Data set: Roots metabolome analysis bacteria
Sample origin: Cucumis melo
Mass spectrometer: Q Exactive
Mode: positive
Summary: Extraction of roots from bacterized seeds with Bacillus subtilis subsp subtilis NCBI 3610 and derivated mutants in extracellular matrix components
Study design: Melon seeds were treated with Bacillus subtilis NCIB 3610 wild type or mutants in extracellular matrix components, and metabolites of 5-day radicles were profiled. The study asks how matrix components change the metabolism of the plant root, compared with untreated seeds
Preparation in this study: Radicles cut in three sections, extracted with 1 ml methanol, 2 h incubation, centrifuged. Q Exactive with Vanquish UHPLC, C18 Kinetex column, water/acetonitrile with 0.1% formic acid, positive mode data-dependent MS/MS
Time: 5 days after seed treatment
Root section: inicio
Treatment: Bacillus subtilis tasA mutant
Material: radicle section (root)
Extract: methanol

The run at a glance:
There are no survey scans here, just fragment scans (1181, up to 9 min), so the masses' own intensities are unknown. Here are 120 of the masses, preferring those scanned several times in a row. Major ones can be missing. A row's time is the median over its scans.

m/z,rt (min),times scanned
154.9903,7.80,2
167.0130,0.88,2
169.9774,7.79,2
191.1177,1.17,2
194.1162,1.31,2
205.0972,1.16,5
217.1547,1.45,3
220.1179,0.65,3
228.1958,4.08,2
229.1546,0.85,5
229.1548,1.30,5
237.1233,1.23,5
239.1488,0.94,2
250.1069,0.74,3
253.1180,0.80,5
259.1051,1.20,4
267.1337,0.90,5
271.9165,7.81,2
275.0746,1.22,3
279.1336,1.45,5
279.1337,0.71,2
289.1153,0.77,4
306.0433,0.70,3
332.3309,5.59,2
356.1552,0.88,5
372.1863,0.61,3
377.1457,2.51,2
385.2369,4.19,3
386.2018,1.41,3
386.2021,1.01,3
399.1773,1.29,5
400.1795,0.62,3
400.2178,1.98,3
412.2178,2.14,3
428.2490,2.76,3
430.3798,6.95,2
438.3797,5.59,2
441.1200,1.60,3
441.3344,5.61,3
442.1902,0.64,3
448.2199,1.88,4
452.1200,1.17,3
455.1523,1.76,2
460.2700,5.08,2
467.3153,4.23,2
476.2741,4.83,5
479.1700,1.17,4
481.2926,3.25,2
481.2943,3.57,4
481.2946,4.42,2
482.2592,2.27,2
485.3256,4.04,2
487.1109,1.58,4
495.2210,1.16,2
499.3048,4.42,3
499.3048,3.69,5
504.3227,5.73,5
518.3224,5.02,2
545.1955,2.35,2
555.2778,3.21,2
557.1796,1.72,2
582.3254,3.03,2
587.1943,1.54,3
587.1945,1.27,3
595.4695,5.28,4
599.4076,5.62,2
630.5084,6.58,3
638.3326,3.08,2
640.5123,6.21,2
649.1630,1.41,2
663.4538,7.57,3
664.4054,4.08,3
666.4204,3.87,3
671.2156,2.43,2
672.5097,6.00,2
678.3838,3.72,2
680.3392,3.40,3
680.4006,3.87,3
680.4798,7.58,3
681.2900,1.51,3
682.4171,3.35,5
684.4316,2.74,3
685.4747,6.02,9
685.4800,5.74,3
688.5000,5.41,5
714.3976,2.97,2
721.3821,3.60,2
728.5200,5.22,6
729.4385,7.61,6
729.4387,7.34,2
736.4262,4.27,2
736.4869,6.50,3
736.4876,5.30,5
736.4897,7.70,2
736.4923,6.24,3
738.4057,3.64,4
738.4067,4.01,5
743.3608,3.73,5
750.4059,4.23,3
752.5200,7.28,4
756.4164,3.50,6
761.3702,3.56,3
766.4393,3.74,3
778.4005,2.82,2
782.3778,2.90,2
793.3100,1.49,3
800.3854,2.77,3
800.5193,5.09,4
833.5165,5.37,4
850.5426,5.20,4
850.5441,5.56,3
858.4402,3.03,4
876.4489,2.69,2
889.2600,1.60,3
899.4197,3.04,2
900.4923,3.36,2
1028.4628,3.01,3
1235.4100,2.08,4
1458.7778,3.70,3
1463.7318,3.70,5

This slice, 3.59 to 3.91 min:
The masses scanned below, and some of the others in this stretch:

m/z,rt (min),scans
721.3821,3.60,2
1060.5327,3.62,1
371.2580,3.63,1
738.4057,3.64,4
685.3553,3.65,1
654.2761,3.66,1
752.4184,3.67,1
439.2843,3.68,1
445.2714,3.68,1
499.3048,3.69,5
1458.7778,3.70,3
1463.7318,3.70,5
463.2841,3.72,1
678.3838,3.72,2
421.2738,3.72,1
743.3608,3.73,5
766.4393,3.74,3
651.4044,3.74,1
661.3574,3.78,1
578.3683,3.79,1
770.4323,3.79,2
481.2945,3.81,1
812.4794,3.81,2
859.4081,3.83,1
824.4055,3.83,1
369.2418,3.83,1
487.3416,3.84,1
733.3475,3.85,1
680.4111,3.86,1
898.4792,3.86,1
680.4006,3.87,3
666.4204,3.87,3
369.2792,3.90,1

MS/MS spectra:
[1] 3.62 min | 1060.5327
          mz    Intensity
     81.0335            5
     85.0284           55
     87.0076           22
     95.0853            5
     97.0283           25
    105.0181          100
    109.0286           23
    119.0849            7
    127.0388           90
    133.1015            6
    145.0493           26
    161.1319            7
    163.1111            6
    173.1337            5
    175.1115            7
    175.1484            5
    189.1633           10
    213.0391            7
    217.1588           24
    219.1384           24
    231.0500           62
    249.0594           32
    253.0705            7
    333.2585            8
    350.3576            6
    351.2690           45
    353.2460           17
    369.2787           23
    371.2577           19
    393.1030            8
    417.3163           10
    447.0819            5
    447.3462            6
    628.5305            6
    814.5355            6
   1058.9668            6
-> C51H82NO22+; most likely C51H78O22 as [M+NH4]+. No structure assigned. Confidence 0.92.
Fragment ions:
  81.0335 C5H5O+
  85.0284 C4H5O2+
  87.0076 C3H3O3+
  95.0853 C7H11+
  97.0283 C5H5O2+
  105.0181 C3H5O4+
  109.0286 C6H5O2+
  119.0849 C9H11+
  127.0388 C6H7O3+
  133.1015 C10H13+
  145.0493 C6H9O4+
  161.1319 C12H17+
  163.1111 C11H15O+
  175.1115 C12H15O+
  175.1484 C13H19+
  189.1633 C14H21+
  213.0391 C9H9O6+
  217.1588 C15H21O+
  219.1384 C14H19O2+
  231.0500 C9H11O7+
  249.0594 C9H13O8+
  253.0705 C12H13O6+
  333.2585 C25H33+
  351.2690 C25H35O+
  353.2460 C24H33O2+
  369.2787 C25H37O2+
  371.2577 C24H35O3+
  393.1030 C15H21O12+
  417.3163 C30H41O+
  447.3462 C28H47O4+
  628.5305 C40H70NO4+

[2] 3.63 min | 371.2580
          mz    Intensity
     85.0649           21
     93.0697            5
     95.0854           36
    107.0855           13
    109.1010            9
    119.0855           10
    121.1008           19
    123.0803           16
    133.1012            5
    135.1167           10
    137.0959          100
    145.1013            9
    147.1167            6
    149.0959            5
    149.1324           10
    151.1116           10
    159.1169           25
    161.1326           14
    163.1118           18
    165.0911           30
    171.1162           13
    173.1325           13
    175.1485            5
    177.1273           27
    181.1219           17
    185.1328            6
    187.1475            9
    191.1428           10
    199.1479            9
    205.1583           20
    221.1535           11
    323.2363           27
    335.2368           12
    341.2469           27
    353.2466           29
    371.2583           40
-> The ion is C24H35O3+. Confidence 1.00. Class: Steroids and steroid derivatives.
Fragment ions:
  85.0649 C5H9O+
  93.0697 C7H9+
  95.0854 C7H11+
  107.0855 C8H11+
  109.1010 C8H13+
  119.0855 C9H11+
  121.1008 C9H13+
  123.0803 C8H11O+
  133.1012 C10H13+
  135.1167 C10H15+
  137.0959 C9H13O+
  145.1013 C11H13+
  147.1167 C11H15+
  149.0959 C10H13O+
  149.1324 C11H17+
  151.1116 C10H15O+
  159.1169 C12H15+
  161.1326 C12H17+
  163.1118 C11H15O+
  165.0911 C10H13O2+
  171.1162 C13H15+
  173.1325 C13H17+
  175.1485 C13H19+
  177.1273 C12H17O+
  181.1219 C11H17O2+
  185.1328 C14H17+
  187.1475 C14H19+
  191.1428 C13H19O+
  199.1479 C15H19+
  205.1583 C14H21O+
  221.1535 C14H21O2+
  323.2363 C23H31O+
  335.2368 C24H31O+
  341.2469 C23H33O2+
  353.2466 C24H33O2+
  371.2583 C24H35O3+ precursor

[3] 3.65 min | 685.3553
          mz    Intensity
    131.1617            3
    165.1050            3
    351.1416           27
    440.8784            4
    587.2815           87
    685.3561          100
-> The ion is C36H54NaO11+. Confidence 0.96.
Fragment ions:
  351.1416 C16H24NaO7+
  587.2815 C30H44NaO10+
  685.3561 C36H54NaO11+ precursor

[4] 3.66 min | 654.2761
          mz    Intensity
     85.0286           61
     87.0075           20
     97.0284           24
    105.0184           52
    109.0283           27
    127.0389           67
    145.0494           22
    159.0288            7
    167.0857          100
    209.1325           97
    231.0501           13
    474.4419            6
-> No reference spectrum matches. Tentative formulas, best first: C31H44NO14+, score 0.65. The first would be C31H40O14 as [M+NH4]+. If C31H44NO14+: fragments: 231.0501 C9H11O7+, 209.1325 C16H17+, 167.0857 C13H11+, 159.0288 C6H7O5+, 145.0494 C6H9O4+, 127.0389 C6H7O3+, 109.0283 C6H5O2+, 105.0184 C3H5O4+, 97.0284 C5H5O2+, 87.0075 C3H3O3+, 85.0286 C4H5O2+.

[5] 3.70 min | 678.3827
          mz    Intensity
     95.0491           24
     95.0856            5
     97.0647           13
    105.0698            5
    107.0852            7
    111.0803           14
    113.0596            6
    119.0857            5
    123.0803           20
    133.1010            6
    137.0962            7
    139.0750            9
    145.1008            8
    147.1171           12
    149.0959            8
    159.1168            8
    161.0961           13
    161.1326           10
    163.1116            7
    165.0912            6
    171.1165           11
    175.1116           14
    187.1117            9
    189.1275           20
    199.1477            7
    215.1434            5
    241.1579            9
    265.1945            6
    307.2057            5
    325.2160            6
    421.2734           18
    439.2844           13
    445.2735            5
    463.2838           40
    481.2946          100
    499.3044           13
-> Level 3: related to the [M+NH4]+ ion of arvenin III, CC(C)(O)C=CC(=O)C(C)(O)C1C(O)CC2(C)C3CC=C4C(CC(OC5OC(CO)C(O)C(O)C5O)C(=O)C4(C)C)C3(C)C(=O)CC12C, with -H2O (-18.0106 Da). That gives C36H56NO11+. The formula is firmer than the structure.
Fragment ions:
  95.0491 C6H7O+
  95.0856 C7H11+
  97.0647 C6H9O+
  105.0698 C8H9+
  107.0852 C8H11+
  111.0803 C7H11O+
  113.0596 C6H9O2+
  119.0857 C9H11+
  123.0803 C8H11O+
  133.1010 C10H13+
  137.0962 C9H13O+
  139.0750 C8H11O2+
  145.1008 C11H13+
  147.1171 C11H15+
  149.0959 C10H13O+
  159.1168 C12H15+
  161.0961 C11H13O+
  171.1165 C13H15+
  175.1116 C12H15O+
  187.1117 C13H15O+
  189.1275 C13H17O+
  199.1477 C15H19+
  241.1579 C17H21O+
  307.2057 C22H27O+
  325.2160 C22H29O2+
  481.2946 C30H41O5+
  499.3044 C30H43O6+

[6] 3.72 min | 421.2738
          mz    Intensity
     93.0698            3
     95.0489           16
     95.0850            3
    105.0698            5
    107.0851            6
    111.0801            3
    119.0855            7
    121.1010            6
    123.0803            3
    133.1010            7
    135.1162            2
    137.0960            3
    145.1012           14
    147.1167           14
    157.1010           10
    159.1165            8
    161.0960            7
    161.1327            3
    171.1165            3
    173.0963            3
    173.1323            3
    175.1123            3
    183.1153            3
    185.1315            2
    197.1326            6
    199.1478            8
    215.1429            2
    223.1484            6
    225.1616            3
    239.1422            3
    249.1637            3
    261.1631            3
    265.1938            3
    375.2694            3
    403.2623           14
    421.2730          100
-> The ion is C28H37O3+. Confidence 0.99.
Fragment ions:
  93.0698 C7H9+
  95.0489 C6H7O+
  95.0850 C7H11+
  105.0698 C8H9+
  107.0851 C8H11+
  111.0801 C7H11O+
  119.0855 C9H11+
  121.1010 C9H13+
  123.0803 C8H11O+
  133.1010 C10H13+
  135.1162 C10H15+
  137.0960 C9H13O+
  145.1012 C11H13+
  147.1167 C11H15+
  157.1010 C12H13+
  159.1165 C12H15+
  161.0960 C11H13O+
  161.1327 C12H17+
  171.1165 C13H15+
  173.0963 C12H13O+
  173.1323 C13H17+
  175.1123 C12H15O+
  185.1315 C14H17+
  197.1326 C15H17+
  199.1478 C15H19+
  215.1429 C15H19O+
  223.1484 C17H19+
  239.1422 C17H19O+
  249.1637 C19H21+
  261.1631 C20H21+
  265.1938 C20H25+
  375.2694 C27H35O+
  403.2623 C28H35O2+
  421.2730 C28H37O3+ precursor

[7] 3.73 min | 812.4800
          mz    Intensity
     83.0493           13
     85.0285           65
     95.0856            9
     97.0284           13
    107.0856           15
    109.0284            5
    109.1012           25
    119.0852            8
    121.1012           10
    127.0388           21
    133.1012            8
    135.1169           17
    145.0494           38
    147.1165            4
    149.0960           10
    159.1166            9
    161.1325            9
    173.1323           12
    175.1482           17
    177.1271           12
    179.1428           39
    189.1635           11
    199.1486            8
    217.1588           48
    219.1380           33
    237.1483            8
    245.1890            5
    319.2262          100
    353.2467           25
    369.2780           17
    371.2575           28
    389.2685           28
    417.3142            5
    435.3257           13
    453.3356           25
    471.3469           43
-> Tentative composition C42H70NO14+. This scan alone may not settle the call. Confidence 0.74.
Fragment ions:
  83.0493 C5H7O+
  85.0285 C4H5O2+
  95.0856 C7H11+
  97.0284 C5H5O2+
  107.0856 C8H11+
  109.0284 C6H5O2+
  109.1012 C8H13+
  119.0852 C9H11+
  121.1012 C9H13+
  127.0388 C6H7O3+
  133.1012 C10H13+
  135.1169 C10H15+
  145.0494 C6H9O4+
  147.1165 C11H15+
  149.0960 C10H13O+
  159.1166 C12H15+
  161.1325 C12H17+
  173.1323 C13H17+
  175.1482 C13H19+
  177.1271 C12H17O+
  179.1428 C12H19O+
  189.1635 C14H21+
  199.1486 C15H19+
  217.1588 C15H21O+
  219.1380 C14H19O2+
  237.1483 C14H21O3+
  245.1890 C17H25O+
  319.2262 C20H31O3+
  353.2467 C24H33O2+
  369.2780 C25H37O2+
  371.2575 C24H35O3+
  389.2685 C24H37O4+
  417.3142 C30H41O+
  435.3257 C30H43O2+
  453.3356 C30H45O3+
  471.3469 C30H47O4+

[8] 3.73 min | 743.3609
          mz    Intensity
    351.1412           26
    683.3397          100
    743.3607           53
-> Likely Cucurbitacin B 2-O-beta-D-glucoside, CC(=O)OC(C)(C)C=CC(=O)C(C)(O)C1C(O)CC2(C)C3CC=C4C(CC(OC5OC(CO)C(O)C(O)C5O)C(=O)C4(C)C)C3(C)C(=O)CC12C or a close isomer (C38H56O13, [M+Na]+). Confidence 0.87. Class: Steroids and steroid derivatives.
Fragment ions:
  351.1412 C16H24NaO7+
  683.3397 C36H52NaO11+
  743.3607 C38H56NaO13+ precursor
Candidates for C38H56O13 [M+Na]+, with the chance of each:
  Cucurbitacin B 2-O-beta-D-glucoside, CC(=O)OC(C)(C)C=CC(=O)C(C)(O)C1C(O)CC2(C)C3CC=C4C(CC(OC5OC(CO)C(O)C(O)C5O)C(=O)C4(C)C)C3(C)C(=O)CC12C: 49%
  CC(=O)OC(C)(C)C=CC(=O)C(C)(O)C1C(OC2OC(CO)C(O)C(O)C2O)CC2(C)C3CC=C4C(CC(O)C(=O)C4(C)C)C3(C)C(=O)CC12C: 5%
  CC(=O)OC(C)(C)C=CC(=O)C(C)(O)C1C(O)CC2(C)C3CC=C4C(CC5OC6OC(CO)C(O)C(O)C6OC5(O)C4(C)C)C3(C)C(=O)CC12C: 5%
  not listed: 41%

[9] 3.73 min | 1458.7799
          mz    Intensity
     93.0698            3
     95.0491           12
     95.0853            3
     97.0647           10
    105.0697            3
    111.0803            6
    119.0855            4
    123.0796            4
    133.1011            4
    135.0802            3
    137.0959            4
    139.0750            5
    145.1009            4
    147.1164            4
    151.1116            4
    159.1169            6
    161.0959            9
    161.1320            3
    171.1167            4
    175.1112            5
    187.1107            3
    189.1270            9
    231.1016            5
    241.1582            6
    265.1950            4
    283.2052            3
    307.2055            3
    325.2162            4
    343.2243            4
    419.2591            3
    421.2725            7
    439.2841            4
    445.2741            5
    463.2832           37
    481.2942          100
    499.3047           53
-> Likely Cucurbitacin B 2-O-beta-D-glucoside, CC(=O)OC(C)(C)C=CC(=O)C(C)(O)C1C(O)CC2(C)C3CC=C4C(CC(OC5OC(CO)C(O)C(O)C5O)C(=O)C4(C)C)C3(C)C(=O)CC12C or a close isomer (C38H56O13, [2M+NH4]+). Another ion of the same compound would help confirm this. Confidence 0.71.
Fragment ions:
  95.0491 C6H7O+
  97.0647 C6H9O+
  111.0803 C7H11O+
  139.0750 C8H11O2+
  151.1116 C10H15O+
  159.1169 C12H15+
  161.0959 C11H13O+
  171.1167 C13H15+
  175.1112 C12H15O+
  189.1270 C13H17O+
  231.1016 C14H15O3+
  241.1582 C17H21O+
  325.2162 C22H29O2+
  421.2725 C28H37O3+
  439.2841 C28H39O4+
  445.2741 C30H37O3+
  463.2832 C30H39O4+
  481.2942 C30H41O5+
  499.3047 C30H43O6+

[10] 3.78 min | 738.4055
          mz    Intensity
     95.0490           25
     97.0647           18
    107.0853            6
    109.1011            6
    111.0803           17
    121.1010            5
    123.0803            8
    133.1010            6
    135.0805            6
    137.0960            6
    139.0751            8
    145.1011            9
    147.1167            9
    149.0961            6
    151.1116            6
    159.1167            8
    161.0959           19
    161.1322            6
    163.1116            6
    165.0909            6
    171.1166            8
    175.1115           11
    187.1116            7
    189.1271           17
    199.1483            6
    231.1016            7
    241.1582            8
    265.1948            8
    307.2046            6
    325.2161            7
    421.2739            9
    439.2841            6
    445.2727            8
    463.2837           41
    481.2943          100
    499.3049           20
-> Elutes with scan 9, and the two masses fit one molecule, C38H56O13, as [2M+NH4]+ there and [M+NH4]+ here. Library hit: Cucurbitacin B 2-O-beta-D-glucoside; C38H56O13; [M+NH4]+; CC(=O)OC(C)(C)C=CC(=O)C(C)(O)C1C(O)CC2(C)C3CC=C4C(CC(OC5OC(CO)C(O)C(O)C5O)C(=O)C4(C)C)C3(C)C(=O)CC12C. Stereochemistry is not determined.
Fragment ions:
  95.0490 C6H7O+
  97.0647 C6H9O+
  107.0853 C8H11+
  109.1011 C8H13+
  111.0803 C7H11O+
  121.1010 C9H13+
  123.0803 C8H11O+
  133.1010 C10H13+
  135.0805 C9H11O+
  137.0960 C9H13O+
  139.0751 C8H11O2+
  145.1011 C11H13+
  147.1167 C11H15+
  149.0961 C10H13O+
  151.1116 C10H15O+
  159.1167 C12H15+
  161.0959 C11H13O+
  161.1322 C12H17+
  163.1116 C11H15O+
  165.0909 C10H13O2+
  171.1166 C13H15+
  175.1115 C12H15O+
  187.1116 C13H15O+
  189.1271 C13H17O+
  199.1483 C15H19+
  231.1016 C14H15O3+
  241.1582 C17H21O+
  265.1948 C20H25+
  307.2046 C22H27O+
  325.2161 C22H29O2+
  421.2739 C28H37O3+
  481.2943 C30H41O5+

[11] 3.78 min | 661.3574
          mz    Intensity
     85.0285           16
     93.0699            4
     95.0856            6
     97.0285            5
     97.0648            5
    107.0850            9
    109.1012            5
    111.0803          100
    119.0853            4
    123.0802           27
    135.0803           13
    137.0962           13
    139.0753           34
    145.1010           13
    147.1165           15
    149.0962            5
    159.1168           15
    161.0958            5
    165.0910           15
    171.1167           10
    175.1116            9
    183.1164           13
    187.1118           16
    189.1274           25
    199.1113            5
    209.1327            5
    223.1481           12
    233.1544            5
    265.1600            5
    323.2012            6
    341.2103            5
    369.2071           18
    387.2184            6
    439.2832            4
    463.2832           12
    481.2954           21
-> The ion is C36H53O11+. Confidence 1.00.
Fragment ions:
  85.0285 C4H5O2+
  93.0699 C7H9+
  95.0856 C7H11+
  97.0285 C5H5O2+
  97.0648 C6H9O+
  107.0850 C8H11+
  109.1012 C8H13+
  111.0803 C7H11O+
  119.0853 C9H11+
  123.0802 C8H11O+
  135.0803 C9H11O+
  137.0962 C9H13O+
  139.0753 C8H11O2+
  145.1010 C11H13+
  147.1165 C11H15+
  149.0962 C10H13O+
  159.1168 C12H15+
  161.0958 C11H13O+
  165.0910 C10H13O2+
  171.1167 C13H15+
  175.1116 C12H15O+
  183.1164 C14H15+
  187.1118 C13H15O+
  189.1274 C13H17O+
  199.1113 C14H15O+
  209.1327 C16H17+
  223.1481 C17H19+
  233.1544 C15H21O2+
  323.2012 C22H27O2+
  341.2103 C22H29O3+
  369.2071 C23H29O4+
  439.2832 C28H39O4+
  463.2832 C30H39O4+
  481.2954 C30H41O5+

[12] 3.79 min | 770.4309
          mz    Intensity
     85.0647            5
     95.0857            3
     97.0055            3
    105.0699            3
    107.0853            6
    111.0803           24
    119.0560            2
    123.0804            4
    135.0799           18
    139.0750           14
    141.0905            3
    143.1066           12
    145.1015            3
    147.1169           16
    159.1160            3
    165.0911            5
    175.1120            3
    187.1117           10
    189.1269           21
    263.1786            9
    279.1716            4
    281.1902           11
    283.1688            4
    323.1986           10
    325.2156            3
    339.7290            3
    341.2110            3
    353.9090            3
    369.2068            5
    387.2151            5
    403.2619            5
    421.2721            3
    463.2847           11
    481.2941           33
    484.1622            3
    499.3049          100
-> C39H64NO14+; most likely C39H60O14 as [M+NH4]+. No structure assigned. Confidence 0.96.
Fragment ions:
  85.0647 C5H9O+
  107.0853 C8H11+
  111.0803 C7H11O+
  123.0804 C8H11O+
  135.0799 C9H11O+
  139.0750 C8H11O2+
  143.1066 C8H15O2+
  147.1169 C11H15+
  165.0911 C10H13O2+
  187.1117 C13H15O+
  189.1269 C13H17O+
  263.1786 C20H23+
  281.1902 C20H25O+
  369.2068 C23H29O4+
  387.2151 C23H31O5+
  403.2619 C28H35O2+
  499.3049 C30H43O6+

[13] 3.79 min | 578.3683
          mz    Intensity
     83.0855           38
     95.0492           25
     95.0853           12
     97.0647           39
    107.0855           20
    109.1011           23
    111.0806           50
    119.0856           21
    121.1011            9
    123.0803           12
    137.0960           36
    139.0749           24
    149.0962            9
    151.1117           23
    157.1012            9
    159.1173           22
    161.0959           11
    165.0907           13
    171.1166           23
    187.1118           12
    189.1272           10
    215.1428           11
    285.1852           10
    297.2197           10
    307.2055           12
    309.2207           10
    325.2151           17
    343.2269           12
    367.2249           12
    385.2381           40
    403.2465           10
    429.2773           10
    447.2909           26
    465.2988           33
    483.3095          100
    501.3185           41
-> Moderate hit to Cucurbitacin q1, O=C1CC2(C)C(C(C)(O)C(=O)C=CC(C)(C)OC(C)=O)C(O)CC2(C)C2CC=C3C(CC(O)C(O)C3(C)C)C12C; C32H48O8 as [M+NH4]+. The formula is firmer than the structure.
Fragment ions:
  95.0492 C6H7O+
  95.0853 C7H11+
  97.0647 C6H9O+
  107.0855 C8H11+
  109.1011 C8H13+
  111.0806 C7H11O+
  119.0856 C9H11+
  121.1011 C9H13+
  123.0803 C8H11O+
  137.0960 C9H13O+
  139.0749 C8H11O2+
  149.0962 C10H13O+
  151.1117 C10H15O+
  159.1173 C12H15+
  161.0959 C11H13O+
  171.1166 C13H15+
  447.2909 C30H39O3+
  465.2988 C30H41O4+
  483.3095 C30H43O5+
  501.3185 C30H45O6+

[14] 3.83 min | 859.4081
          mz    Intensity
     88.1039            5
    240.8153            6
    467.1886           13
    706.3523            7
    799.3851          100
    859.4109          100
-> Tentative composition C43H64NaO16+. Confidence 0.81.
Fragment ions:
  799.3851 C41H60NaO14+
  859.4109 C43H64NaO16+ precursor

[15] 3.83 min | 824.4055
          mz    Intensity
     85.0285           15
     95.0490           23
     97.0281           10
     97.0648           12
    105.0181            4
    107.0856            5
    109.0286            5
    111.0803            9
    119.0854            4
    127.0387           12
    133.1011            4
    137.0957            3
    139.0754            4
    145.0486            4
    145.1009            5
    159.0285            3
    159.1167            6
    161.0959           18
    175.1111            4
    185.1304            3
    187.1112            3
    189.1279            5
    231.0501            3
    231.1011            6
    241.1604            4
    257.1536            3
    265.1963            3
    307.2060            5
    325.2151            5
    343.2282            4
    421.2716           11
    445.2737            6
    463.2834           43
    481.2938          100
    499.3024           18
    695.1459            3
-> C41H62NO16+; most likely C41H58O16 as [M+NH4]+. No structure assigned. Confidence 0.97.
Fragment ions:
  85.0285 C4H5O2+
  95.0490 C6H7O+
  97.0281 C5H5O2+
  97.0648 C6H9O+
  105.0181 C3H5O4+
  107.0856 C8H11+
  109.0286 C6H5O2+
  111.0803 C7H11O+
  127.0387 C6H7O3+
  133.1011 C10H13+
  145.0486 C6H9O4+
  145.1009 C11H13+
  159.1167 C12H15+
  161.0959 C11H13O+
  175.1111 C12H15O+
  189.1279 C13H17O+
  231.1011 C14H15O3+
  307.2060 C22H27O+
  325.2151 C22H29O2+
  421.2716 C28H37O3+
  445.2737 C30H37O3+
  463.2834 C30H39O4+
  481.2938 C30H41O5+
Candidates for C41H58O16 [M+NH4]+, with the chance of each:
  CC(=O)OC(C)(C)C=CC(=O)C(C)(O)C1C(O)CC2(C)C3CC=C4C(CC(OC5OC(COC(=O)CC(=O)O)C(O)C(O)C5O)C(=O)C4(C)C)C3(C)C(=O)CC12C (in silico): 21%
  not listed: 79%

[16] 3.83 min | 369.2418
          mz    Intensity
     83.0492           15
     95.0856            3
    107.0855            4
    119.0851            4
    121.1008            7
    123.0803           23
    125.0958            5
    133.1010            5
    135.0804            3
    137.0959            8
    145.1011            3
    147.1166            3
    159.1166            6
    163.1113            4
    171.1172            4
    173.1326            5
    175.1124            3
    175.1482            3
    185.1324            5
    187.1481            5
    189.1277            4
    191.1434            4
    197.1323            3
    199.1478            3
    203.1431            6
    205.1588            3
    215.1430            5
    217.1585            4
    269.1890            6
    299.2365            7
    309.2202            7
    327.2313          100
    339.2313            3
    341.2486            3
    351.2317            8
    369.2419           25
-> The ion is C24H33O3+. Confidence 1.00.
Fragment ions:
  83.0492 C5H7O+
  107.0855 C8H11+
  119.0851 C9H11+
  121.1008 C9H13+
  123.0803 C8H11O+
  125.0958 C8H13O+
  133.1010 C10H13+
  137.0959 C9H13O+
  159.1166 C12H15+
  163.1113 C11H15O+
  171.1172 C13H15+
  173.1326 C13H17+
  185.1324 C14H17+
  187.1481 C14H19+
  203.1431 C14H19O+
  215.1430 C15H19O+
  269.1890 C19H25O+
  299.2365 C21H31O+
  309.2202 C22H29O+
  327.2313 C22H31O2+
  351.2317 C24H31O2+
  369.2419 C24H33O3+ precursor

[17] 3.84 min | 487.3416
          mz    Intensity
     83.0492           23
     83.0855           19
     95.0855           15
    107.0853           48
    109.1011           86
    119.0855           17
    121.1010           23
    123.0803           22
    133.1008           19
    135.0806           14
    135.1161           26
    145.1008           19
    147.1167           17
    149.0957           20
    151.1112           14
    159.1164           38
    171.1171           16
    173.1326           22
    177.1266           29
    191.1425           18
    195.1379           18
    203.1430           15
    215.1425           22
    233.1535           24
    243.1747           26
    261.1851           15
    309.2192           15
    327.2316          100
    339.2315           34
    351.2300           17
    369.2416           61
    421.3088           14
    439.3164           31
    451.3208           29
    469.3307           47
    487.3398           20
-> The ion is C30H47O5+. Confidence 1.00.
Fragment ions:
  83.0492 C5H7O+
  83.0855 C6H11+
  95.0855 C7H11+
  107.0853 C8H11+
  109.1011 C8H13+
  119.0855 C9H11+
  121.1010 C9H13+
  123.0803 C8H11O+
  133.1008 C10H13+
  135.0806 C9H11O+
  135.1161 C10H15+
  145.1008 C11H13+
  147.1167 C11H15+
  149.0957 C10H13O+
  151.1112 C10H15O+
  159.1164 C12H15+
  171.1171 C13H15+
  173.1326 C13H17+
  177.1266 C12H17O+
  191.1425 C13H19O+
  195.1379 C12H19O2+
  203.1430 C14H19O+
  215.1425 C15H19O+
  233.1535 C15H21O2+
  243.1747 C17H23O+
  261.1851 C17H25O2+
  327.2316 C22H31O2+
  339.2315 C23H31O2+
  369.2416 C24H33O3+
  421.3088 C29H41O2+
  451.3208 C30H43O3+
  469.3307 C30H45O4+
  487.3398 C30H47O5+ precursor

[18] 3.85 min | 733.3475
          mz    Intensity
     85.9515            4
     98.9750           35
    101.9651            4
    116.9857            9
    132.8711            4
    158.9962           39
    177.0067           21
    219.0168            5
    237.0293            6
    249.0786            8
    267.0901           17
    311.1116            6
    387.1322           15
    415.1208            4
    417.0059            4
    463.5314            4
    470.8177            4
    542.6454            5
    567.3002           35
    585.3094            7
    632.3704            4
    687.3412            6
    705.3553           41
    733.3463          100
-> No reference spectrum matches. Tentative formulas, best first: C36H53N4O10S+, score 0.12. Precursor loses CH2O2 to 687.3412.

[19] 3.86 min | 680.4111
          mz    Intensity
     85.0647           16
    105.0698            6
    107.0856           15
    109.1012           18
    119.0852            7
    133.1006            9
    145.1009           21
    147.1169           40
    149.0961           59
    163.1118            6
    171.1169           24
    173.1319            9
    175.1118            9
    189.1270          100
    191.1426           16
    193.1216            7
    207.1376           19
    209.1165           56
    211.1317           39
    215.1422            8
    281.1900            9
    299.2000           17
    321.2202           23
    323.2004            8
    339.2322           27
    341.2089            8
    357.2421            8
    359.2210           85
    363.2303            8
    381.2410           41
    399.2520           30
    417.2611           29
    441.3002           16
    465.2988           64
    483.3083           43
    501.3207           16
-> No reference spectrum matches. Tentative formulas, best first: C33H63NO11P+, score 0.19; C35H58N3O10+, score 0.14. Fragments with one fitting formula: 173.1319 C13H17+, 171.1169 C13H15+, 163.1118 C11H15O+, 149.0961 C10H13O+, 147.1169 C11H15+, 145.1009 C11H13+, 133.1006 C10H13+, 119.0852 C9H11+, 109.1012 C8H13+, 107.0856 C8H11+, 105.0698 C8H9+, 85.0647 C5H9O+.

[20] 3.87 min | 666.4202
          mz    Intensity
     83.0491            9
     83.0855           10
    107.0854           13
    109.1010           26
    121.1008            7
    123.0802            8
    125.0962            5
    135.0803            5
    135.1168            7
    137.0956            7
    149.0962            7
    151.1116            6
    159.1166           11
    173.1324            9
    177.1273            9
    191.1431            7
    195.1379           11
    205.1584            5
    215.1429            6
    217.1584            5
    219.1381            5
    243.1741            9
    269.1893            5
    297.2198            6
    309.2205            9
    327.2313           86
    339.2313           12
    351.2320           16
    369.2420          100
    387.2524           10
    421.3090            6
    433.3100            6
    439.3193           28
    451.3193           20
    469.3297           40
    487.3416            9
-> C36H60NO10+; most likely C36H56O10 as [M+NH4]+. No structure assigned. Confidence 0.92.
Fragment ions:
  83.0491 C5H7O+
  83.0855 C6H11+
  107.0854 C8H11+
  109.1010 C8H13+
  121.1008 C9H13+
  123.0802 C8H11O+
  125.0962 C8H13O+
  135.0803 C9H11O+
  135.1168 C10H15+
  137.0956 C9H13O+
  149.0962 C10H13O+
  151.1116 C10H15O+
  159.1166 C12H15+
  173.1324 C13H17+
  177.1273 C12H17O+
  191.1431 C13H19O+
  195.1379 C12H19O2+
  205.1584 C14H21O+
  215.1429 C15H19O+
  217.1584 C15H21O+
  219.1381 C14H19O2+
  243.1741 C17H23O+
  269.1893 C19H25O+
  297.2198 C21H29O+
  309.2205 C22H29O+
  327.2313 C22H31O2+
  339.2313 C23H31O2+
  351.2320 C24H31O2+
  369.2420 C24H33O3+
  387.2524 C24H35O4+
  439.3193 C29H43O3+
  469.3297 C30H45O4+
  487.3416 C30H47O5+

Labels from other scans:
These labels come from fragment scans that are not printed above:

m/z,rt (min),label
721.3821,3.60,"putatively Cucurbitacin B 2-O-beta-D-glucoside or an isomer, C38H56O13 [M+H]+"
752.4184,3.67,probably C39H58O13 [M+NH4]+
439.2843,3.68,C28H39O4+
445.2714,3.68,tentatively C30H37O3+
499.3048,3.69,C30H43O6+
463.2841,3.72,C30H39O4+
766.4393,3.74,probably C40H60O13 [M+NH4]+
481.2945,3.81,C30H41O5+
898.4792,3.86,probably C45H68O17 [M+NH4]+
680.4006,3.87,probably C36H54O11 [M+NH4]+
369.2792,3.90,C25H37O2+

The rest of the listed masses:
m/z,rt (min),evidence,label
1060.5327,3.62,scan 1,probably C51H78O22 [M+NH4]+
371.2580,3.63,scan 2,C24H35O3+
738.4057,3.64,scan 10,"putatively Cucurbitacin B 2-O-beta-D-glucoside or an isomer, C38H56O13 [M+NH4]+"
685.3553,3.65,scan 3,C36H54NaO11+
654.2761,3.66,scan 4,unassigned
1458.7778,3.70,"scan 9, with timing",probably [2M+NH4]+ of the molecule that gives 738.4057 (putatively Cucurbitacin B 2-O-beta-D-glucoside or an isomer)
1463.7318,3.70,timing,probably [2M+Na]+ of the molecule that gives 738.4057 (putatively Cucurbitacin B 2-O-beta-D-glucoside or an isomer)
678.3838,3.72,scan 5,C36H56NO11+
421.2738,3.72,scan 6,C28H37O3+
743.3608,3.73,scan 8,"likely Cucurbitacin B 2-O-beta-D-glucoside or an isomer, C38H56O13 [M+Na]+"
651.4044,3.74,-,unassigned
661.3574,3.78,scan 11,C36H53O11+
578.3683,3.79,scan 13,"tentatively Cucurbitacin q1 or an isomer, C32H48O8 [M+NH4]+"
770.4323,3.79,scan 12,probably C39H60O14 [M+NH4]+
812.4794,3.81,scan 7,tentatively C42H70NO14+
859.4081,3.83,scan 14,tentatively C43H64NaO16+
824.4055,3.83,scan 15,probably C41H58O16 [M+NH4]+
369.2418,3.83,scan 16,C24H33O3+
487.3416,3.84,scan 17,C30H47O5+
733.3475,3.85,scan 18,unassigned
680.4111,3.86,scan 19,unassigned
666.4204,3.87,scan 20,probably C36H56O10 [M+NH4]+

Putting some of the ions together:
- At 3.64 min, 3 masses probably come from one molecule, putatively Cucurbitacin B 2-O-beta-D-glucoside or an isomer (C38H56O13): 738.4057 [M+NH4]+, 1463.7318 [2M+Na]+ and 1458.7778 [2M+NH4]+.